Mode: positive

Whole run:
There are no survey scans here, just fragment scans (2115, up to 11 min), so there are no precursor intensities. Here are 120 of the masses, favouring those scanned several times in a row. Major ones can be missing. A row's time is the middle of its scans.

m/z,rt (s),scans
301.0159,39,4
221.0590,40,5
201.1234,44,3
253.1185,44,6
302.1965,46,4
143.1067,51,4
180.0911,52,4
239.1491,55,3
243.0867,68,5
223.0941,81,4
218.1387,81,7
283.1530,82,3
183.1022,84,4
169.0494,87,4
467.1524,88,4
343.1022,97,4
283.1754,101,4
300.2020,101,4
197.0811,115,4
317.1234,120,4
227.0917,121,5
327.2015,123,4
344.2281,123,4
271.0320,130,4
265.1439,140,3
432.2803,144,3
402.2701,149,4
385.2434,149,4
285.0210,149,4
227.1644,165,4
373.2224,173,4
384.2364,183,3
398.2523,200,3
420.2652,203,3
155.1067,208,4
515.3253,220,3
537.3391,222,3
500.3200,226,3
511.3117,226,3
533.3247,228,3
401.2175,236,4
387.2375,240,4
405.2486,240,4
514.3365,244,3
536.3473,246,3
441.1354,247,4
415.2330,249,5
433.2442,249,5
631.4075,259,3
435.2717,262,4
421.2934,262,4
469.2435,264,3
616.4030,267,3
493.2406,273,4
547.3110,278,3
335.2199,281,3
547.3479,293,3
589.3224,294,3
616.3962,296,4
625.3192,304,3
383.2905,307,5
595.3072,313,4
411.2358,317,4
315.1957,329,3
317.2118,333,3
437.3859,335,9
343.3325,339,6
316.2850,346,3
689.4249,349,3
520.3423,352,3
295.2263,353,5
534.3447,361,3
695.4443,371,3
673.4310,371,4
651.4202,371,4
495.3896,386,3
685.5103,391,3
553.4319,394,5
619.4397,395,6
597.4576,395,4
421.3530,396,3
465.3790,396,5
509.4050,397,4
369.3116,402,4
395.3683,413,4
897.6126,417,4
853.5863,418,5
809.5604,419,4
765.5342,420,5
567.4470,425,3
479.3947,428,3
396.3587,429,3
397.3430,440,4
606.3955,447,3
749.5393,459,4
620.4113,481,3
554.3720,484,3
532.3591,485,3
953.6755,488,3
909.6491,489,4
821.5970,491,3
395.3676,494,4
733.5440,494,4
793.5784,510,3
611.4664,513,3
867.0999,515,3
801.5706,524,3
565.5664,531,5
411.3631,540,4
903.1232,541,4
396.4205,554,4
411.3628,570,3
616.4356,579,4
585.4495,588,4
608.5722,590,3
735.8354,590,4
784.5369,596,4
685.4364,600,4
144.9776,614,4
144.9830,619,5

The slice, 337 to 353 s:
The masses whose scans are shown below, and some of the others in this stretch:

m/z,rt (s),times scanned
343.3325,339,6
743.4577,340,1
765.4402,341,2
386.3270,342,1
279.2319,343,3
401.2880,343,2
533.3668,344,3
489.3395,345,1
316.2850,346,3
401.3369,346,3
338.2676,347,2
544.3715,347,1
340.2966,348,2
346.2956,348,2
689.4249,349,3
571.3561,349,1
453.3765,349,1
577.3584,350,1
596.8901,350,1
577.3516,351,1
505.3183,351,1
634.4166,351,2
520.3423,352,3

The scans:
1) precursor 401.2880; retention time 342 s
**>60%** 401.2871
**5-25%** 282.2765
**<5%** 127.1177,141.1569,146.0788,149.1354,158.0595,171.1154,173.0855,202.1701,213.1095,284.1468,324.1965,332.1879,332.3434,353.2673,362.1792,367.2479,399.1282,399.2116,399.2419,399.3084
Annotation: Ion formula probably C20H42NaO6+. Another ion of the same compound would help confirm this.

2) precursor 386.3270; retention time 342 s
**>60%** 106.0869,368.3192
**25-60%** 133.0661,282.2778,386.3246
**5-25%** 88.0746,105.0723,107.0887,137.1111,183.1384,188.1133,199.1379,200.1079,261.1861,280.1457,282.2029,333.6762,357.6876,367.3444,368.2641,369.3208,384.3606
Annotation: The ion is C22H44NO4+.

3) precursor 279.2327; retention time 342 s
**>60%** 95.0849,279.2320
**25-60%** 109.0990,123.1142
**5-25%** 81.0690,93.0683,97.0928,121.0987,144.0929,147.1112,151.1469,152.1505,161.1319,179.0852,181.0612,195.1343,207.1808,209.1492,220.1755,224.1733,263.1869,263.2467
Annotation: The ion is C18H31O2+. This scan alone may not settle the call.

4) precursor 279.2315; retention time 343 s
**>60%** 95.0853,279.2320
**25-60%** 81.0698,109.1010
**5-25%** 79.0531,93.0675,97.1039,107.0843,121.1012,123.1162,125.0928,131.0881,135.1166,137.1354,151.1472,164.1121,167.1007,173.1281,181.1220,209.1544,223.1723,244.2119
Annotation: The ion is C18H31O2+. This scan alone may not settle the call. Estimated probability 0.98.
Fragment ions:
279.2320 C18H31O2+ precursor
209.1544 C13H21O2+ loss of C5H10
181.1220 C11H17O2+ loss of C7H14
151.1472 C11H19+
135.1166 C10H15+
123.1162 C9H15+
121.1012 C9H13+
109.1010 C8H13+
95.0853 C7H11+
81.0698 C6H9+

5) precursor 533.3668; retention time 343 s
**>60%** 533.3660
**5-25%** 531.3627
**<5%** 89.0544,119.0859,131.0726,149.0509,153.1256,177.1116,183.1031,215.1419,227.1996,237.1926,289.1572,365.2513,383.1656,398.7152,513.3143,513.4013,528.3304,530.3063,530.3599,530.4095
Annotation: Ion formula probably C26H54NaO9+. Another ion of the same compound would help confirm this.

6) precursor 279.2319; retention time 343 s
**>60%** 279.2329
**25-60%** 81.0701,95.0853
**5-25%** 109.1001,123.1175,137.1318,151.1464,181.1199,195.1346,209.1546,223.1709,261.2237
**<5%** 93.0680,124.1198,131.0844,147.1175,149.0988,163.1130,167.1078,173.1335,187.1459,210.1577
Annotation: The ion is C18H31O2+. This scan alone may not settle the call. Estimated probability 0.98.
Fragment ions:
279.2329 C18H31O2+ precursor
147.1175 C11H15+
137.1318 C10H17+
123.1175 C9H15+
95.0853 C7H11+
81.0701 C6H9+

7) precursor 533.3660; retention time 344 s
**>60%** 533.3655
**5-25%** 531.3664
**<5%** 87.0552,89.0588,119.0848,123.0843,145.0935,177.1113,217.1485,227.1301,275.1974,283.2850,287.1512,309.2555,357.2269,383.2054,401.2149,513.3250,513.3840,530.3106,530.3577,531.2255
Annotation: Ion formula probably C26H54NaO9+. Another ion of the same compound would help confirm this.

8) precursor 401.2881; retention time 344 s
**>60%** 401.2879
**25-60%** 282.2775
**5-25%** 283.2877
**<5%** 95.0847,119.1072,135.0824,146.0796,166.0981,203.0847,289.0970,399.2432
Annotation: The ion is C20H42NaO6+. Another ion of the same compound would help confirm this.

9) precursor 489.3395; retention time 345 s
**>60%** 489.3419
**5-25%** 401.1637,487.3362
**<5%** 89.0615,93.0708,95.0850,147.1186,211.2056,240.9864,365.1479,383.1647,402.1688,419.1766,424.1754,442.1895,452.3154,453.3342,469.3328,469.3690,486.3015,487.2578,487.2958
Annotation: The ion is C24H50NaO8+. Another ion of the same compound would help confirm this.

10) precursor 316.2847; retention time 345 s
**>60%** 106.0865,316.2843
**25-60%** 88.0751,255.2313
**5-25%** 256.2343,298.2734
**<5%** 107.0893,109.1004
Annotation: [M+H]+ of C18H37NO3; probably N,N-bis(2-hydroxyethyl)tetradecanamide, CCCCCCCCCCCCCC(=O)N(CCO)CCO or a near isomer. Estimated probability 0.72. Likely class: Fatty Acyls.
Fragment ions:
316.2843 C18H38NO3+ precursor
298.2734 C18H36NO2+ loss of H2O
255.2313 C16H31O2+ loss of C2H7NO
109.1004 C8H13+
106.0865 C4H12NO2+
88.0751 C4H10NO+

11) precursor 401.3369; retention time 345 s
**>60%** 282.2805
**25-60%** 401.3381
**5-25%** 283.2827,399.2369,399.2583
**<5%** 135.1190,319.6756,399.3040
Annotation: The ion is C22H45N2O4+. This scan alone may not settle the call.

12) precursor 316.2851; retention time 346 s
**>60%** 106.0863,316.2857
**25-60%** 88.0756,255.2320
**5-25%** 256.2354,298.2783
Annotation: [M+H]+ of C18H37NO3; probably N,N-bis(2-hydroxyethyl)tetradecanamide, CCCCCCCCCCCCCC(=O)N(CCO)CCO or a near isomer. Estimated probability 0.73. Likely class: Fatty Acyls.
Fragment ions:
316.2857 C18H38NO3+ precursor
255.2320 C16H31O2+ loss of C2H7NO
106.0863 C4H12NO2+
88.0756 C4H10NO+

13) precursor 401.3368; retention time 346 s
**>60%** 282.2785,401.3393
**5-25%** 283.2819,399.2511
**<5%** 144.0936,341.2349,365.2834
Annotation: C22H45N2O4+; most likely C22H44N2O4 as [M+H]+. No structure assigned. This scan alone may not settle the call. Estimated probability 0.82.
Ranked candidates for C22H44N2O4 [M+H]+:
CCCCCCCCCCCCCCCC(=O)NCCN(CCO)CC(=O)O (42%)
something else (58%)
Fragment ions:
401.3393 C22H45N2O4+ precursor
282.2785 C18H36NO+

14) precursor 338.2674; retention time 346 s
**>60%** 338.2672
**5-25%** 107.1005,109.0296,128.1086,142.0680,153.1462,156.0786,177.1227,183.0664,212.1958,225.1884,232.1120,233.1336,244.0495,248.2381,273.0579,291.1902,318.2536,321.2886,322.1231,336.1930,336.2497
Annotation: Elutes with scan 10, and together they fit one molecule, C18H37NO3, as [M+H]+ there and [M+Na]+ here. The ion is then C18H37NNaO3+.

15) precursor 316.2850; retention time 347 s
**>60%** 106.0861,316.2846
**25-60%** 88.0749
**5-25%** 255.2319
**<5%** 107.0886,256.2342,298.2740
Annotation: [M+H]+ of C18H37NO3; probably N,N-bis(2-hydroxyethyl)tetradecanamide, CCCCCCCCCCCCCC(=O)N(CCO)CCO or a near isomer. Estimated probability 0.73. Likely class: Fatty Acyls.
Fragment ions:
316.2846 C18H38NO3+ precursor
298.2740 C18H36NO2+ loss of H2O
255.2319 C16H31O2+ loss of C2H7NO
106.0861 C4H12NO2+
88.0749 C4H10NO+

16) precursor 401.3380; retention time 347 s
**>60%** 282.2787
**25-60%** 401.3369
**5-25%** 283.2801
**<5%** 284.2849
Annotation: C22H45N2O4+; most likely C22H44N2O4 as [M+H]+. No structure assigned. Estimated probability 0.82. Likely class: Carboxylic acids and derivatives. This scan alone may not settle the call.
Ranked candidates for C22H44N2O4 [M+H]+:
CCCCCCCCCCCCCCCC(=O)NCCN(CCO)CC(=O)O (42%)
something else (58%)
Fragment ions:
401.3369 C22H45N2O4+ precursor
282.2787 C18H36NO+

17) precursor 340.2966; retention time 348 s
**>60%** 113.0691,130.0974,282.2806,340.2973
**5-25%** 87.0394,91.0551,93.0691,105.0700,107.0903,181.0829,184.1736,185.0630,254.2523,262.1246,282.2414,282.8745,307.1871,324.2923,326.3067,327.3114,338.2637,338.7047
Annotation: Ion formula probably C19H38N3O2+. This scan alone may not settle the call.

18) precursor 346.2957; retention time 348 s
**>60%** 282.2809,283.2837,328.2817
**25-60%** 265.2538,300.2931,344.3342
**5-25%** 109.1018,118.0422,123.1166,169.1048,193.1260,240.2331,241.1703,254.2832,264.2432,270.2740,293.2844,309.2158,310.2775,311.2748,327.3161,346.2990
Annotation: The ion is C19H40NO4+. This scan alone may not settle the call.

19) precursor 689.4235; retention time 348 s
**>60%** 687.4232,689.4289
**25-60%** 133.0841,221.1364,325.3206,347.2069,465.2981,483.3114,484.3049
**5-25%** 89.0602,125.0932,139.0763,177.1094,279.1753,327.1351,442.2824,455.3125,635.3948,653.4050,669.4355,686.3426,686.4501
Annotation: Ion formula probably C39H61O10+. This scan alone may not settle the call.

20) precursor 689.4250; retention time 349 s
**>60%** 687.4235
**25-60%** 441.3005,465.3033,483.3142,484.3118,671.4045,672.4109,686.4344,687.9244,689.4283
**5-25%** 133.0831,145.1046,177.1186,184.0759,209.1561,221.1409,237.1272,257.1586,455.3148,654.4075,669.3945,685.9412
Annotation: Ion formula probably C39H61O10+. This scan alone may not settle the call. Some main peaks are unassigned, so the spectrum may be mixed.

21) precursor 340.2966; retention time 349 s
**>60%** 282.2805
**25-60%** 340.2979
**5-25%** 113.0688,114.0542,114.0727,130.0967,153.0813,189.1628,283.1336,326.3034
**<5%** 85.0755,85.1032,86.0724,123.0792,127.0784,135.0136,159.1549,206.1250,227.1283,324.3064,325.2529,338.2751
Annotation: Ion formula probably C19H38N3O2+. This scan alone may not settle the call.

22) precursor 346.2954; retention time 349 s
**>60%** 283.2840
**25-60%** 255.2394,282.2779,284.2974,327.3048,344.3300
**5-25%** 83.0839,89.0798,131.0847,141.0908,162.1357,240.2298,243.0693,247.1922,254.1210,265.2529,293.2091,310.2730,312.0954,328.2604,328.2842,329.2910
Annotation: Ion formula probably C19H40NO4+.

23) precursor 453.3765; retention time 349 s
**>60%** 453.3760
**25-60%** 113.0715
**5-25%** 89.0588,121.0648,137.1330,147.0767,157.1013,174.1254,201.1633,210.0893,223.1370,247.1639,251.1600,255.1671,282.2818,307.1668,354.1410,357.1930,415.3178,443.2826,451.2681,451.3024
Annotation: Small ions: 157.1013 C12H13+, 147.0767 C5H11N2O3+, 121.0648 C8H9O+.

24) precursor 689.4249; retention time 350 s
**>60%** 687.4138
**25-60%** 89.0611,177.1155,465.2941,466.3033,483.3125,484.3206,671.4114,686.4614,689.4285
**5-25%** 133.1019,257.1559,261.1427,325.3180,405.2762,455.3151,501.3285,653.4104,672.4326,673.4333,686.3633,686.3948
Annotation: Ion formula probably C39H61O10+. This scan alone may not settle the call.

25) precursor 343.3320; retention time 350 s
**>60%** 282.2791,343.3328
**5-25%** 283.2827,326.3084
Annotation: The ion is C20H43N2O2+. This scan alone may not settle the call. Estimated probability 0.93.
Fragment ions:
343.3328 C20H43N2O2+ precursor
282.2791 C18H36NO+ loss of C2H7NO

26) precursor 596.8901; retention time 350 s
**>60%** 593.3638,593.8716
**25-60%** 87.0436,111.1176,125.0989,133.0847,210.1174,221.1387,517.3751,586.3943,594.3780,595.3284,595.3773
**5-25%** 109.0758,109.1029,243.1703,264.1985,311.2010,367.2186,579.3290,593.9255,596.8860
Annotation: Small ions: 109.0758 C6H9N2+, 87.0436 C4H7O2+.

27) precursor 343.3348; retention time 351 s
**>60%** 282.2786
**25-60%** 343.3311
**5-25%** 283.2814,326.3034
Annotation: Ion formula probably C25H43+. Possibly formed in the source. Some main peaks are unassigned, so the spectrum may be mixed.

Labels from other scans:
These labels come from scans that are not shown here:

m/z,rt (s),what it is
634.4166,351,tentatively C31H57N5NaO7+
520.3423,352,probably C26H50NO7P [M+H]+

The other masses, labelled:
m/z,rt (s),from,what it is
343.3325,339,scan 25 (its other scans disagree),probably C20H43N2O2+
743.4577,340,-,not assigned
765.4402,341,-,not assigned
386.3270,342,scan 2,probably C22H44NO4+
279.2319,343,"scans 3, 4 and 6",probably C18H31O2+
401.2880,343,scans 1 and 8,tentatively C20H42NaO6+
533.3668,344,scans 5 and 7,tentatively C26H54NaO9+
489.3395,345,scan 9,probably C24H50NaO8+
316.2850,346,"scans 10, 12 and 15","likely N,N-bis(2-hydroxyethyl)tetradecanamide or an isomer, C18H37NO3 [M+H]+, usually a lab contaminant"
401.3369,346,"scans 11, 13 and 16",probably C22H44N2O4 [M+H]+
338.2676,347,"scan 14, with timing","probably [M+Na]+ of the molecule that gives 316.2850 (likely N,N-bis(2-hydroxyethyl)tetradecanamide or an isomer), usually a lab contaminant"
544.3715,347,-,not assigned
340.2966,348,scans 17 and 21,tentatively C19H38N3O2+
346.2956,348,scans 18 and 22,probably C19H40NO4+
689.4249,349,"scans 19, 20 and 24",tentatively C39H61O10+
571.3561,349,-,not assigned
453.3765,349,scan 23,not assigned
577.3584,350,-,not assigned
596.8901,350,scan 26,not assigned
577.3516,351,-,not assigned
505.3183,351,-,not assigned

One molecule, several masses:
- At 346 s, 2 masses probably come from one molecule, likely N,N-bis(2-hydroxyethyl)tetradecanamide or an isomer (C18H37NO3), usually a lab contaminant: 316.2850 [M+H]+ and 338.2676 [M+Na]+.